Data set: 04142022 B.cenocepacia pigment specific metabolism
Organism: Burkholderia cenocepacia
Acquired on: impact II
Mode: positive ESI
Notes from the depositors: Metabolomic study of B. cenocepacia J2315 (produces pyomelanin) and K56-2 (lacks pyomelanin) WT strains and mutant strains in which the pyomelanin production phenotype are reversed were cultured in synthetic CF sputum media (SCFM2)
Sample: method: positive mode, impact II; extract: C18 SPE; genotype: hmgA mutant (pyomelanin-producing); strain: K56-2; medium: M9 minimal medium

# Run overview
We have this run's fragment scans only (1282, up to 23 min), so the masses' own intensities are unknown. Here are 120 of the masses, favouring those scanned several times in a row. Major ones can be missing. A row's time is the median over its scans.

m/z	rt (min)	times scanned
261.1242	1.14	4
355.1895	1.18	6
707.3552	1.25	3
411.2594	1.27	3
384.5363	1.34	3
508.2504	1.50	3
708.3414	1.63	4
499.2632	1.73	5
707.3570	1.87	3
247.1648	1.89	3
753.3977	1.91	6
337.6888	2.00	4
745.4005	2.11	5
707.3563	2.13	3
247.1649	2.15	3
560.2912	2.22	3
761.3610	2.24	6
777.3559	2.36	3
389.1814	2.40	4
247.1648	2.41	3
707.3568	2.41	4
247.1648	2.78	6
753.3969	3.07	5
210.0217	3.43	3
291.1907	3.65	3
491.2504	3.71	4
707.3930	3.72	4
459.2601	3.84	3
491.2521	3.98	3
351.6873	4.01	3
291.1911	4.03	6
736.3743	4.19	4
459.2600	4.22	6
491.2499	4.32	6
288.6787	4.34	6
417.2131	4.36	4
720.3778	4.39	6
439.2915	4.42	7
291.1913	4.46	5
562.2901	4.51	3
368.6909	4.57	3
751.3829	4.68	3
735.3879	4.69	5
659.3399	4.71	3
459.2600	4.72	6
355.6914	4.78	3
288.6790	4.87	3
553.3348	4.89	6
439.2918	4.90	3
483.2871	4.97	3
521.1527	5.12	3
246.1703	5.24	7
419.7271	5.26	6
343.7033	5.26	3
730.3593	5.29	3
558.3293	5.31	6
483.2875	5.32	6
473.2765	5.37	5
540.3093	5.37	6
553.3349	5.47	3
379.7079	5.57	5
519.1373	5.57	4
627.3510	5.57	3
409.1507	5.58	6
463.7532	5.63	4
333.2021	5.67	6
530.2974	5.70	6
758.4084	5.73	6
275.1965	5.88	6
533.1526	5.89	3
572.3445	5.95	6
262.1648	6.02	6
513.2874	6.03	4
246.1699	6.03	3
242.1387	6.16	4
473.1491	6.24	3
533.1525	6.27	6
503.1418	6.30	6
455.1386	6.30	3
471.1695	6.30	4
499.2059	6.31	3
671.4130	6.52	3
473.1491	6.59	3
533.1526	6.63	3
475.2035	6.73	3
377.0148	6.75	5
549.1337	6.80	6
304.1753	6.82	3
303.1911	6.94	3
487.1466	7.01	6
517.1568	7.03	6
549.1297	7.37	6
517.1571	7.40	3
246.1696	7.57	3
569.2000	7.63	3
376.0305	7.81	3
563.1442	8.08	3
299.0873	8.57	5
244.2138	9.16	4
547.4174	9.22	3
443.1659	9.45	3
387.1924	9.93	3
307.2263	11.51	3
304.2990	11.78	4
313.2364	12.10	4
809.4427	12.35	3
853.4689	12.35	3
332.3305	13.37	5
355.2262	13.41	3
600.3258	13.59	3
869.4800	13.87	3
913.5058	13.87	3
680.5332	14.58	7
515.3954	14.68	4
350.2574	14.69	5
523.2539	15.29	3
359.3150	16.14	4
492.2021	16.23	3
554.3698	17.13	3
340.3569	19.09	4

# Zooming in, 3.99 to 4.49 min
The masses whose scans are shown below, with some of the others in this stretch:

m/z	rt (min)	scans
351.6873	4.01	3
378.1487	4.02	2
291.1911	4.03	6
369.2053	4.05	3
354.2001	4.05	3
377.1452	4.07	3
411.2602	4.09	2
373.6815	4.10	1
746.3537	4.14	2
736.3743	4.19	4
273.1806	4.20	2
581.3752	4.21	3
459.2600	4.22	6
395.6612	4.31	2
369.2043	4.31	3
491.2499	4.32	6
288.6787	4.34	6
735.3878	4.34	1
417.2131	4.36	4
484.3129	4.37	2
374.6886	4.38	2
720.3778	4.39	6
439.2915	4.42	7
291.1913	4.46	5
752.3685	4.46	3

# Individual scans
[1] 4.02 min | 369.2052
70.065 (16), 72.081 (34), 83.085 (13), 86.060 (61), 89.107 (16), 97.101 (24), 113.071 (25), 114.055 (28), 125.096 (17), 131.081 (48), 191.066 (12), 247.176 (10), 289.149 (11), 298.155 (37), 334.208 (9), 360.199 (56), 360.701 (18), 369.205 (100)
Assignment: Small ions: 131.081 C5H11N2O2+, 125.096 C8H13O+, 114.055 C5H8NO2+, 113.071 C5H9N2O+, 97.101 C7H13+, 89.107 C4H13N2+, 86.060 C4H8NO+, 83.085 C6H11+, 72.081 C4H10N+, 70.065 C4H8N+. Often a marker: 70.065 (proline immonium); isomers are possible.

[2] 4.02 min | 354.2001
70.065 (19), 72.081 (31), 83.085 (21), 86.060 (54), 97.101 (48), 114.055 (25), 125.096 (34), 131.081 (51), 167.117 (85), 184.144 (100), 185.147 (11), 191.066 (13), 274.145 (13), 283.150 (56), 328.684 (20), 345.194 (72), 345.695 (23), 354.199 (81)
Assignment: Small ions: 167.117 C9H15N2O+, 131.081 C5H11N2O2+, 125.096 C8H13O+, 114.055 C5H8NO2+, 97.101 C7H13+, 86.060 C4H8NO+, 83.085 C6H11+, 72.081 C4H10N+, 70.065 C4H8N+. Often a marker: 70.065 (proline immonium); isomers are possible.

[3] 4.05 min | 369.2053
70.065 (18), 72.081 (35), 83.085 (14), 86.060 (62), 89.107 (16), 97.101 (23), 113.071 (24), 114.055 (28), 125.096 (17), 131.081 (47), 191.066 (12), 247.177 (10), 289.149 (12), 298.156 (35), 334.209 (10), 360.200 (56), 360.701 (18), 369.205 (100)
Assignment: Small ions: 131.081 C5H11N2O2+, 125.096 C8H13O+, 114.055 C5H8NO2+, 113.071 C5H9N2O+, 97.101 C7H13+, 89.107 C4H13N2+, 86.060 C4H8NO+, 83.085 C6H11+, 72.081 C4H10N+, 70.065 C4H8N+. Often a marker: 70.065 (proline immonium); isomers are possible.

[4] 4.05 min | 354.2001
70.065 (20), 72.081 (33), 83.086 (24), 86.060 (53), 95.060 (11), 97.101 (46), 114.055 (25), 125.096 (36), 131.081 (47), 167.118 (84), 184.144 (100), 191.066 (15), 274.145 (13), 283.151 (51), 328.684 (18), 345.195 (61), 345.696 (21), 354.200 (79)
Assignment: Small ions: 167.118 C9H15N2O+, 131.081 C5H11N2O2+, 125.096 C8H13O+, 114.055 C5H8NO2+, 97.101 C7H13+, 95.060 C5H7N2+, 86.060 C4H8NO+, 83.086 C6H11+, 72.081 C4H10N+, 70.065 C4H8N+. Often a marker: 70.065 (proline immonium); isomers are possible.

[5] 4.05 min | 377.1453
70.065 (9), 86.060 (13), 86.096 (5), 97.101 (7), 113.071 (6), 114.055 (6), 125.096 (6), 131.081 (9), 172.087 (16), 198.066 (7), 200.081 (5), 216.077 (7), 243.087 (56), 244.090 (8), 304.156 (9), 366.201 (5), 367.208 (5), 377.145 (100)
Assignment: Tentatively Riboflavin, Cc1cc2nc3c(=O)[nH]c(=O)nc-3n(CC(O)C(O)C(O)CO)c2cc1C (C17H20N4O6, [M+H]+). Likely class: Pteridines and derivatives.
Assigned peaks: 70.065 = C4H8N+; 86.060 = C4H8NO+; 86.096 = C5H12N+; 97.101 = C7H13+; 113.071 = C5H9N2O+; 114.055 = C5H8NO2+; 125.096 = C8H13O+; 131.081 = C5H11N2O2+; 172.087 = C10H10N3+; 198.066 = C11H8N3O+ loss of C6H13NO5; 200.081 = C11H10N3O+ loss of C6H11NO5; 216.077 = C11H10N3O2+ loss of C6H11NO4; 243.087 = C12H11N4O2+ loss of C5H10O4; 377.145 = C17H21N4O6+ precursor
Chance of each structure for C17H20N4O6 [M+H]+: Riboflavin, Cc1cc2nc3c(=O)[nH]c(=O)nc-3n(CC(O)C(O)C(O)CO)c2cc1C: 0.66; Cc1cc2nc(-c3nnco3)c(=O)n(CC(O)C(O)C(O)CO)c2cc1C: 0.10; Cc1cc2nc3[nH]c(=O)n(CC(O)C(O)C(O)CO)c(=O)c3nc2cc1C: 0.07; Cc1cccc2c1nc1c(=O)n(C)c(=O)nc-1n2CC(O)C(O)C(O)CO: 0.05; other: 0.12

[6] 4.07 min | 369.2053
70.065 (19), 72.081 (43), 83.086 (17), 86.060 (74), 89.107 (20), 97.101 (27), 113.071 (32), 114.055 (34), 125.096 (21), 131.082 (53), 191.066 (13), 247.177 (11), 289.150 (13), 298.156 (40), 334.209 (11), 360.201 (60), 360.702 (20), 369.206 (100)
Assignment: Small ions: 131.082 C5H11N2O2+, 125.096 C8H13O+, 114.055 C5H8NO2+, 113.071 C5H9N2O+, 97.101 C7H13+, 89.107 C4H13N2+, 86.060 C4H8NO+, 83.086 C6H11+, 72.081 C4H10N+, 70.065 C4H8N+. Often a marker: 70.065 (proline immonium); isomers are possible.

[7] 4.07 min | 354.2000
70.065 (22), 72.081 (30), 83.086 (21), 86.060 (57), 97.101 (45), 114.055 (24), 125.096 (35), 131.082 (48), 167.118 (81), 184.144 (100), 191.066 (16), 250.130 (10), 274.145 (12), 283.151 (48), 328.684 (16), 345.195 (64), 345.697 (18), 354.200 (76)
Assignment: Small ions: 167.118 C9H15N2O+, 131.082 C5H11N2O2+, 125.096 C8H13O+, 114.055 C5H8NO2+, 97.101 C7H13+, 86.060 C4H8NO+, 83.086 C6H11+, 72.081 C4H10N+, 70.065 C4H8N+. Often a marker: 70.065 (proline immonium); isomers are possible.

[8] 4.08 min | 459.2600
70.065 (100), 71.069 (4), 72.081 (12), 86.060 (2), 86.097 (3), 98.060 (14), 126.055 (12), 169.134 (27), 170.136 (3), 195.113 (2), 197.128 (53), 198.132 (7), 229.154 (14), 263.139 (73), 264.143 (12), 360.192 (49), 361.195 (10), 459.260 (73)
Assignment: Likely formula C24H34N4O5 ([M+H]+, ion C24H35N4O5+). Likely class: Polypeptides.
Assigned peaks: 70.065 = C4H8N+; 72.081 = C4H10N+; 98.060 = C5H8NO+; 126.055 = C6H8NO2+; 169.134 = C9H17N2O+; 197.128 = C10H17N2O2+; 229.154 = C11H21N2O3+; 263.139 = C14H19N2O3+ loss of C10H16N2O2; 360.192 = C19H26N3O4+ loss of C5H9NO; 459.260 = C24H35N4O5+ precursor
Chance of each structure for C24H34N4O5 [M+H]+: CC(C)C(N)C(=O)N1CCCC1C(=O)N1CCCC1C(=O)NC(Cc1ccccc1)C(=O)O (in silico): 0.22; other: 0.78

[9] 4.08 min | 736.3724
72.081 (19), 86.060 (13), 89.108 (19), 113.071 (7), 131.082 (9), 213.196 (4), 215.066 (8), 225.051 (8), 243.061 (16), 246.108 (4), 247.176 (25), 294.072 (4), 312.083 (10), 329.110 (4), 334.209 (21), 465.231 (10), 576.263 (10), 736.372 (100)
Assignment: Small ions: 131.082 C5H11N2O2+, 113.071 C5H9N2O+, 89.108 C4H13N2+, 86.060 C4H8NO+, 72.081 C4H10N+.

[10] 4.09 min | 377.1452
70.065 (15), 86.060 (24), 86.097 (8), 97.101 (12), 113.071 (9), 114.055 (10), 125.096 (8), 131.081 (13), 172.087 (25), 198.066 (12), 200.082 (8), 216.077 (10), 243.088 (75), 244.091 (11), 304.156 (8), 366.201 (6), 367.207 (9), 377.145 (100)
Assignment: Tentatively Riboflavin, Cc1cc2nc3c(=O)[nH]c(=O)nc-3n(CC(O)C(O)C(O)CO)c2cc1C (C17H20N4O6, [M+H]+). Likely class: Pteridines and derivatives.
Assigned peaks: 70.065 = C4H8N+; 86.060 = C4H8NO+; 86.097 = C5H12N+; 97.101 = C7H13+; 113.071 = C5H9N2O+; 114.055 = C5H8NO2+; 125.096 = C8H13O+; 131.081 = C5H11N2O2+; 172.087 = C10H10N3+; 198.066 = C11H8N3O+ loss of C6H13NO5; 200.082 = C11H10N3O+ loss of C6H11NO5; 216.077 = C11H10N3O2+ loss of C6H11NO4; 243.088 = C12H11N4O2+ loss of C5H10O4; 377.145 = C17H21N4O6+ precursor
Chance of each structure for C17H20N4O6 [M+H]+: Riboflavin, Cc1cc2nc3c(=O)[nH]c(=O)nc-3n(CC(O)C(O)C(O)CO)c2cc1C: 0.66; Cc1cc2nc(-c3nnco3)c(=O)n(CC(O)C(O)C(O)CO)c2cc1C: 0.10; Cc1cc2nc3[nH]c(=O)n(CC(O)C(O)C(O)CO)c(=O)c3nc2cc1C: 0.08; Cc1cccc2c1nc1c(=O)n(C)c(=O)nc-1n2CC(O)C(O)C(O)CO: 0.05; other: 0.11

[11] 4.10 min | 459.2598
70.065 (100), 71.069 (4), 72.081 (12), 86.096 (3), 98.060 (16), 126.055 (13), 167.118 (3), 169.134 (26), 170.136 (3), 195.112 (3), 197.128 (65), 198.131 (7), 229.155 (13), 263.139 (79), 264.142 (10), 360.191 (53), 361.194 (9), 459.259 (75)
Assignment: Likely formula C24H34N4O5 ([M+H]+, ion C24H35N4O5+). Likely class: Polypeptides.
Assigned peaks: 70.065 = C4H8N+; 72.081 = C4H10N+; 98.060 = C5H8NO+; 126.055 = C6H8NO2+; 169.134 = C9H17N2O+; 197.128 = C10H17N2O2+; 229.155 = C11H21N2O3+; 263.139 = C14H19N2O3+ loss of C10H16N2O2; 360.191 = C19H26N3O4+ loss of C5H9NO; 459.259 = C24H35N4O5+ precursor
Chance of each structure for C24H34N4O5 [M+H]+: CC(C)C(N)C(=O)N1CCCC1C(=O)N1CCCC1C(=O)NC(Cc1ccccc1)C(=O)O (in silico): 0.22; other: 0.78

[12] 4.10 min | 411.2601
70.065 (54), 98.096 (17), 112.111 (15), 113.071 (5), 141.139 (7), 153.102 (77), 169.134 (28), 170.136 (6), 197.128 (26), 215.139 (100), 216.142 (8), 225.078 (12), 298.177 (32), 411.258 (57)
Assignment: Likely formula C20H34N4O5 ([M+H]+, ion C20H35N4O5+). Likely class: Polypeptides.
Assigned peaks: 70.065 = C4H8N+; 98.096 = C6H12N+; 112.111 = C7H14N+; 113.071 = C5H9N2O+; 141.139 = C8H17N2+; 153.102 = C8H13N2O+; 169.134 = C9H17N2O+; 197.128 = C10H17N2O2+; 215.139 = C10H19N2O3+ loss of C10H16N2O2; 225.078 = C14H11NO2+•; 298.177 = C16H26O5+•; 411.258 = C20H35N4O5+ precursor

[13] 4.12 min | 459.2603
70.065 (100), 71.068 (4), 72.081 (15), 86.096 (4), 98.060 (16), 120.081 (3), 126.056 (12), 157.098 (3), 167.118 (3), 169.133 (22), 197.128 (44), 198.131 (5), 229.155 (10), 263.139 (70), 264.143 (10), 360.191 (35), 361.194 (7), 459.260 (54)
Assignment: Likely formula C24H34N4O5 ([M+H]+, ion C24H35N4O5+). Likely class: Polypeptides.
Assigned peaks: 70.065 = C4H8N+; 72.081 = C4H10N+; 98.060 = C5H8NO+; 126.056 = C6H8NO2+; 169.133 = C9H17N2O+; 197.128 = C10H17N2O2+; 229.155 = C11H21N2O3+; 263.139 = C14H19N2O3+ loss of C10H16N2O2; 360.191 = C19H26N3O4+ loss of C5H9NO; 459.260 = C24H35N4O5+ precursor
Chance of each structure for C24H34N4O5 [M+H]+: CC(C)C(N)C(=O)N1CCCC1C(=O)N1CCCC1C(=O)NC(Cc1ccccc1)C(=O)O (in silico): 0.22; other: 0.78

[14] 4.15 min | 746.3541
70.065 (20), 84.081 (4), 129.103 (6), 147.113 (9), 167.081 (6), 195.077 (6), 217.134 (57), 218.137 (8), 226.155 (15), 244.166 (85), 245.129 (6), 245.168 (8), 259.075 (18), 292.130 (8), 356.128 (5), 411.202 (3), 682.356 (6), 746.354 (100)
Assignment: Likely formula C35H51N7O9S ([M+H]+, ion C35H52N7O9S+). Likely class: Polypeptides.
Assigned peaks: 70.065 = C4H8N+; 84.081 = C5H10N+; 129.103 = C6H13N2O+; 147.113 = C6H15N2O2+; 167.081 = C8H11N2O2+; 195.077 = C9H11N2O3+; 217.134 = C13H17N2O+; 226.155 = C11H20N3O2+; 244.166 = C11H22N3O3+; 746.354 = C35H52N7O9S+ precursor
Chance of each structure for C35H51N7O9S [M+H]+: CS(=O)CCC(NC(=O)C1CCC(=O)N1)C(=O)N1CCCC1C(=O)NC(Cc1ccccc1)C(=O)N1CCCC1C(=O)NC(CCCCN)C(=O)O (in silico): 0.20; other: 0.80

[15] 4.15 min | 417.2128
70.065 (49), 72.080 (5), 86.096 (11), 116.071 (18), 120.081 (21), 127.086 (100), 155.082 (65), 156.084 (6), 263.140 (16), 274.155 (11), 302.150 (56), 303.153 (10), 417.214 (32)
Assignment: Likely formula C21H28N4O5 ([M+H]+, ion C21H29N4O5+). Likely class: Polypeptides.
Assigned peaks: 70.065 = C4H8N+; 72.080 = C4H10N+; 86.096 = C5H12N+; 116.071 = C5H10NO2+; 120.081 = C8H10N+; 127.086 = C6H11N2O+; 155.082 = C7H11N2O2+; 263.140 = C14H19N2O3+ loss of C7H10N2O2; 274.155 = C15H20N3O2+ loss of C6H9NO3; 302.150 = C16H20N3O3+ loss of C5H9NO2; 417.214 = C21H29N4O5+ precursor
Chance of each structure for C21H28N4O5 [M+H]+: NCC(=O)N1CCCC1C(=O)NC(Cc1ccccc1)C(=O)N1CCCC1C(=O)O (in silico): 0.21; other: 0.79

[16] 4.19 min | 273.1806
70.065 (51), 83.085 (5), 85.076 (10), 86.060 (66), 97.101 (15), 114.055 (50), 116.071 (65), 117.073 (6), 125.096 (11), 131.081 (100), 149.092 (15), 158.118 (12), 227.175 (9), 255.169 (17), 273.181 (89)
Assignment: The ion is C13H25N2O4+. Likely class: Carboxylic acids and derivatives.
Assigned peaks: 70.065 = C4H8N+; 83.085 = C6H11+ loss of C7H14N2O4; 85.076 = C4H9N2+ loss of C9H16O4; 86.060 = C4H8NO+ loss of C9H17NO3; 97.101 = C7H13+ loss of C6H12N2O4; 114.055 = C5H8NO2+ loss of C8H17NO2; 116.071 = C5H10NO2+ loss of C8H15NO2; 125.096 = C8H13O+ loss of C5H12N2O3; 131.081 = C5H11N2O2+ loss of C8H14O2; 149.092 = C5H13N2O3+ loss of C8H12O; 158.118 = C8H16NO2+ loss of C5H9NO2; 227.175 = C12H23N2O2+ loss of CH2O2; 255.169 = C13H23N2O3+ loss of H2O; 273.181 = C13H25N2O4+ precursor

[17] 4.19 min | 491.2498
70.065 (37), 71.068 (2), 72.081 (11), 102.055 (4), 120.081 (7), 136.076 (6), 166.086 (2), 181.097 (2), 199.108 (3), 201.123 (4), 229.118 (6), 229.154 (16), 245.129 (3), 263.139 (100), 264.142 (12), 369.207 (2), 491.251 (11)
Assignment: The ion is C24H35N4O7+. Likely class: Carboxylic acids and derivatives.
Assigned peaks: 70.065 = C4H8N+; 72.081 = C4H10N+; 102.055 = C4H8NO2+; 120.081 = C8H10N+; 136.076 = C8H10NO+; 229.118 = C10H17N2O4+; 229.154 = C11H21N2O3+; 263.139 = C14H19N2O3+; 491.251 = C24H35N4O7+ precursor

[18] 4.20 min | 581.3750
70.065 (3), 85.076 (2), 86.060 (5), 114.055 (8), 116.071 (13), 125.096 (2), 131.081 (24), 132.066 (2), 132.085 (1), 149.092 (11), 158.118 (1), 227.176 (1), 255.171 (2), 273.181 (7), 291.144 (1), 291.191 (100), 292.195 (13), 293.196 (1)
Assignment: Tentative composition C26H53N4O10+.
Assigned peaks: 86.060 = C4H8NO+; 114.055 = C5H8NO2+; 116.071 = C5H10NO2+; 131.081 = C5H11N2O2+; 149.092 = C5H13N2O3+; 273.181 = C13H25N2O4+; 291.191 = C13H27N2O5+

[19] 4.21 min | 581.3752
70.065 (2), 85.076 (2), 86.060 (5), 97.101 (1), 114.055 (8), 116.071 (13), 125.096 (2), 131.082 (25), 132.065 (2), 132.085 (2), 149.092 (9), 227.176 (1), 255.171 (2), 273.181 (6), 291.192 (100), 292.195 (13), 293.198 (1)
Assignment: Tentative composition C26H53N4O10+.
Assigned peaks: 86.060 = C4H8NO+; 114.055 = C5H8NO2+; 116.071 = C5H10NO2+; 131.082 = C5H11N2O2+; 149.092 = C5H13N2O3+; 273.181 = C13H25N2O4+; 291.192 = C13H27N2O5+

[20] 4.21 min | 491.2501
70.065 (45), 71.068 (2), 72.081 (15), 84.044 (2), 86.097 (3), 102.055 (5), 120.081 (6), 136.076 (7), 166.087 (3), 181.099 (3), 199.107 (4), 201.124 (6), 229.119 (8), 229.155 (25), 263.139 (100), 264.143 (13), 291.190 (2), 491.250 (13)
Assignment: Likely formula C24H34N4O7 ([M+H]+, ion C24H35N4O7+).
Assigned peaks: 70.065 = C4H8N+; 72.081 = C4H10N+; 102.055 = C4H8NO2+; 120.081 = C8H10N+; 136.076 = C8H10NO+; 199.107 = C9H15N2O3+; 229.119 = C10H17N2O4+; 229.155 = C11H21N2O3+; 263.139 = C14H19N2O3+; 491.250 = C24H35N4O7+ precursor
Chance of each structure for C24H34N4O7 [M+H]+: CC(C)C(NC(=O)C(N)CCC(=O)O)C(=O)N1CCCC1C(=O)NC(Cc1ccccc1)C(=O)O (in silico): 0.10; CCC(C)C(NC(=O)C(N)CC(=O)O)C(=O)N1CCCC1C(=O)NC(Cc1ccccc1)C(=O)O: 0.05; CC(C)C(N)C(=O)NC(CCC(=O)O)C(=O)N1CCCC1C(=O)NC(Cc1ccccc1)C(=O)O (in silico): 0.04; other: 0.81

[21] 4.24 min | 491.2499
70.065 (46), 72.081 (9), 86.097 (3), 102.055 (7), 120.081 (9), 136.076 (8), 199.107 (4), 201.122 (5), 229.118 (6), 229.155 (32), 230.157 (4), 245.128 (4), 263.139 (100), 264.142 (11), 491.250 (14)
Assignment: Likely formula C24H34N4O7 ([M+H]+, ion C24H35N4O7+).
Assigned peaks: 70.065 = C4H8N+; 72.081 = C4H10N+; 102.055 = C4H8NO2+; 120.081 = C8H10N+; 136.076 = C8H10NO+; 199.107 = C9H15N2O3+; 201.122 = C9H17N2O3+; 229.118 = C10H17N2O4+; 229.155 = C11H21N2O3+; 263.139 = C14H19N2O3+; 491.250 = C24H35N4O7+ precursor
Chance of each structure for C24H34N4O7 [M+H]+: CC(C)C(NC(=O)C(N)CCC(=O)O)C(=O)N1CCCC1C(=O)NC(Cc1ccccc1)C(=O)O (in silico): 0.10; CCC(C)C(NC(=O)C(N)CC(=O)O)C(=O)N1CCCC1C(=O)NC(Cc1ccccc1)C(=O)O: 0.05; CC(C)C(N)C(=O)NC(CCC(=O)O)C(=O)N1CCCC1C(=O)NC(Cc1ccccc1)C(=O)O (in silico): 0.04; other: 0.81

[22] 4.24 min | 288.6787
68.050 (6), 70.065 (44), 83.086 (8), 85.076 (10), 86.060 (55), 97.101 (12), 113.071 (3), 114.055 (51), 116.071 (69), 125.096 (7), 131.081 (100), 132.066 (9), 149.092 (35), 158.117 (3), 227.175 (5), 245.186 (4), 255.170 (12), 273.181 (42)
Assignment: Small ions: 86.060 C4H8NO+, 85.076 C4H9N2+, 83.086 C6H11+, 70.065 C4H8N+, 68.050 C4H6N+. Often a marker: 70.065 (proline immonium); isomers are possible.

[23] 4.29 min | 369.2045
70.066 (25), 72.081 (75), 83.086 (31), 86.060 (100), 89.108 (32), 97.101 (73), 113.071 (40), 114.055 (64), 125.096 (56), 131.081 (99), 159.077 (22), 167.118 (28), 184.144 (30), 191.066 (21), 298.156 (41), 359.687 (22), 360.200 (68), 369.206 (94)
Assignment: Small ions: 167.118 C9H15N2O+, 131.081 C5H11N2O2+, 125.096 C8H13O+, 114.055 C5H8NO2+, 113.071 C5H9N2O+, 97.101 C7H13+, 89.108 C4H13N2+, 86.060 C4H8NO+, 83.086 C6H11+, 72.081 C4H10N+, 70.066 C4H8N+. Often a marker: 70.066 (proline immonium); isomers are possible.

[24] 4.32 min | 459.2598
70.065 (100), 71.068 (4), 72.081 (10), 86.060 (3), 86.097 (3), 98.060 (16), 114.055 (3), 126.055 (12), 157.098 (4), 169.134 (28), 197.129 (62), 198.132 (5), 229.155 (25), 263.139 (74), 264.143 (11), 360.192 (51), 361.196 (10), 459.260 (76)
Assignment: Likely formula C24H34N4O5 ([M+H]+, ion C24H35N4O5+).
Assigned peaks: 70.065 = C4H8N+; 72.081 = C4H10N+; 98.060 = C5H8NO+; 126.055 = C6H8NO2+; 169.134 = C9H17N2O+; 197.129 = C10H17N2O2+; 229.155 = C11H21N2O3+; 263.139 = C14H19N2O3+ loss of C10H16N2O2; 360.192 = C19H26N3O4+ loss of C5H9NO; 459.260 = C24H35N4O5+ precursor
Chance of each structure for C24H34N4O5 [M+H]+: CC(C)C(N)C(=O)N1CCCC1C(=O)N1CCCC1C(=O)NC(Cc1ccccc1)C(=O)O (in silico): 0.22; other: 0.78

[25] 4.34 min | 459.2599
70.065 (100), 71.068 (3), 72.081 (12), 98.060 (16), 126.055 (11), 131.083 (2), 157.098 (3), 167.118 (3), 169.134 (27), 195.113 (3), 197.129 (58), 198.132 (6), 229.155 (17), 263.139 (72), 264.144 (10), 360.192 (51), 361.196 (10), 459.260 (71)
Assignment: Likely formula C24H34N4O5 ([M+H]+, ion C24H35N4O5+). Likely class: Polypeptides.
Assigned peaks: 70.065 = C4H8N+; 72.081 = C4H10N+; 98.060 = C5H8NO+; 126.055 = C6H8NO2+; 169.134 = C9H17N2O+; 197.129 = C10H17N2O2+; 229.155 = C11H21N2O3+; 263.139 = C14H19N2O3+ loss of C10H16N2O2; 360.192 = C19H26N3O4+ loss of C5H9NO; 459.260 = C24H35N4O5+ precursor
Chance of each structure for C24H34N4O5 [M+H]+: CC(C)C(N)C(=O)N1CCCC1C(=O)N1CCCC1C(=O)NC(Cc1ccccc1)C(=O)O (in silico): 0.22; other: 0.78

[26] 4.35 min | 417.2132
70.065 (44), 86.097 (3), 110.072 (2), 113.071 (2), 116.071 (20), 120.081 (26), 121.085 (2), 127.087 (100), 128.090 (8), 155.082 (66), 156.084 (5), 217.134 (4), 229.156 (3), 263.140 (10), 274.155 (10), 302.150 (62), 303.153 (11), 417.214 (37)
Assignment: Likely formula C21H28N4O5 ([M+H]+, ion C21H29N4O5+).
Assigned peaks: 70.065 = C4H8N+; 116.071 = C5H10NO2+; 120.081 = C8H10N+; 127.087 = C6H11N2O+; 155.082 = C7H11N2O2+; 274.155 = C15H20N3O2+ loss of C6H9NO3; 302.150 = C16H20N3O3+ loss of C5H9NO2; 417.214 = C21H29N4O5+ precursor
Chance of each structure for C21H28N4O5 [M+H]+: NCC(=O)N1CCCC1C(=O)NC(Cc1ccccc1)C(=O)N1CCCC1C(=O)O (in silico): 0.21; other: 0.79

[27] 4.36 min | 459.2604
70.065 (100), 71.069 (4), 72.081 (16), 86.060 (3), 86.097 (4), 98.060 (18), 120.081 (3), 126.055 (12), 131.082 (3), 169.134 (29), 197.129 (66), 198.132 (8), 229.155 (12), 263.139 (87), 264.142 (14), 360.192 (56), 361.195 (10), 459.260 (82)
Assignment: Likely formula C24H34N4O5 ([M+H]+, ion C24H35N4O5+). Likely class: Polypeptides.
Assigned peaks: 70.065 = C4H8N+; 72.081 = C4H10N+; 98.060 = C5H8NO+; 126.055 = C6H8NO2+; 169.134 = C9H17N2O+; 197.129 = C10H17N2O2+; 229.155 = C11H21N2O3+; 263.139 = C14H19N2O3+ loss of C10H16N2O2; 360.192 = C19H26N3O4+ loss of C5H9NO; 459.260 = C24H35N4O5+ precursor
Chance of each structure for C24H34N4O5 [M+H]+: CC(C)C(N)C(=O)N1CCCC1C(=O)N1CCCC1C(=O)NC(Cc1ccccc1)C(=O)O (in silico): 0.22; other: 0.78

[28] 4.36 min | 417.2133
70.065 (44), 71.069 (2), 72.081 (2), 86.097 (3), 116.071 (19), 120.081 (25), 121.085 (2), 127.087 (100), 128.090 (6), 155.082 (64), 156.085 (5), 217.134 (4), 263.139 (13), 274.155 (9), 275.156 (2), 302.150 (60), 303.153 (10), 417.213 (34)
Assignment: Likely formula C21H28N4O5 ([M+H]+, ion C21H29N4O5+).
Assigned peaks: 70.065 = C4H8N+; 116.071 = C5H10NO2+; 120.081 = C8H10N+; 127.087 = C6H11N2O+; 155.082 = C7H11N2O2+; 263.139 = C14H19N2O3+ loss of C7H10N2O2; 274.155 = C15H20N3O2+ loss of C6H9NO3; 302.150 = C16H20N3O3+ loss of C5H9NO2; 417.213 = C21H29N4O5+ precursor
Chance of each structure for C21H28N4O5 [M+H]+: NCC(=O)N1CCCC1C(=O)NC(Cc1ccccc1)C(=O)N1CCCC1C(=O)O (in silico): 0.21; other: 0.79

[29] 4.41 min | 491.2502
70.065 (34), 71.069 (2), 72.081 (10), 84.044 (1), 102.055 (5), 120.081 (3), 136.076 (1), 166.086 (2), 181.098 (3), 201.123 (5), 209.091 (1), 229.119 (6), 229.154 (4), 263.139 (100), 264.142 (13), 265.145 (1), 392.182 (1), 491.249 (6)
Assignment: The ion is C24H35N4O7+.
Assigned peaks: 70.065 = C4H8N+; 72.081 = C4H10N+; 102.055 = C4H8NO2+; 201.123 = C9H17N2O3+; 229.119 = C10H17N2O4+; 263.139 = C14H19N2O3+; 491.249 = C24H35N4O7+ precursor

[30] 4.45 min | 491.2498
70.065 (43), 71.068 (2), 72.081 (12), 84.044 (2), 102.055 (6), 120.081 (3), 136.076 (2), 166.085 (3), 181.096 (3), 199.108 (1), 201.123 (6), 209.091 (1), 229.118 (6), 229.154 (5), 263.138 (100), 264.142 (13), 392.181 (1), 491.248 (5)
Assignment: The ion is C24H35N4O7+. Likely class: Carboxylic acids and derivatives.
Assigned peaks: 70.065 = C4H8N+; 72.081 = C4H10N+; 102.055 = C4H8NO2+; 201.123 = C9H17N2O3+; 229.118 = C10H17N2O4+; 229.154 = C11H21N2O3+; 263.138 = C14H19N2O3+; 491.248 = C24H35N4O7+ precursor

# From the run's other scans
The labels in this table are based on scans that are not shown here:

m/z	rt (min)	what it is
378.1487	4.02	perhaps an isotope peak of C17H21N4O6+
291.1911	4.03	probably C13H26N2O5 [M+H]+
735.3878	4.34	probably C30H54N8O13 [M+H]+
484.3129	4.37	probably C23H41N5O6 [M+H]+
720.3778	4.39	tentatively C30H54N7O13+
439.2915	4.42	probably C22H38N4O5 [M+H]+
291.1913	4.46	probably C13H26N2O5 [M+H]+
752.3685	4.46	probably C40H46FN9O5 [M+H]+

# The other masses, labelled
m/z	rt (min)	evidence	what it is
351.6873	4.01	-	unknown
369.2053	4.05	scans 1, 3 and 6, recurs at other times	unknown (perhaps background, or a peak's tail)
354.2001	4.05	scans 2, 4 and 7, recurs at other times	unknown (perhaps background, or a peak's tail)
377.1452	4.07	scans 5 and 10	tentatively Riboflavin, C17H20N4O6 [M+H]+
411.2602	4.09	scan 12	probably C20H34N4O5 [M+H]+
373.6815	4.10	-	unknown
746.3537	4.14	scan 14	probably C35H51N7O9S [M+H]+
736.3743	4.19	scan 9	unknown
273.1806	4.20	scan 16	C13H25N2O4+
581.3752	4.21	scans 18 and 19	tentatively C26H53N4O10+
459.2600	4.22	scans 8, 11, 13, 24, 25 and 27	probably C24H34N4O5 [M+H]+
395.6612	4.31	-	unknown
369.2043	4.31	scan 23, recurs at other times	unknown (perhaps background, or a peak's tail)
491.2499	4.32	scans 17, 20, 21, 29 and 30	probably C24H34N4O7 [M+H]+
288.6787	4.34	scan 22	unknown
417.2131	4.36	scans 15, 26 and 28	probably C21H28N4O5 [M+H]+
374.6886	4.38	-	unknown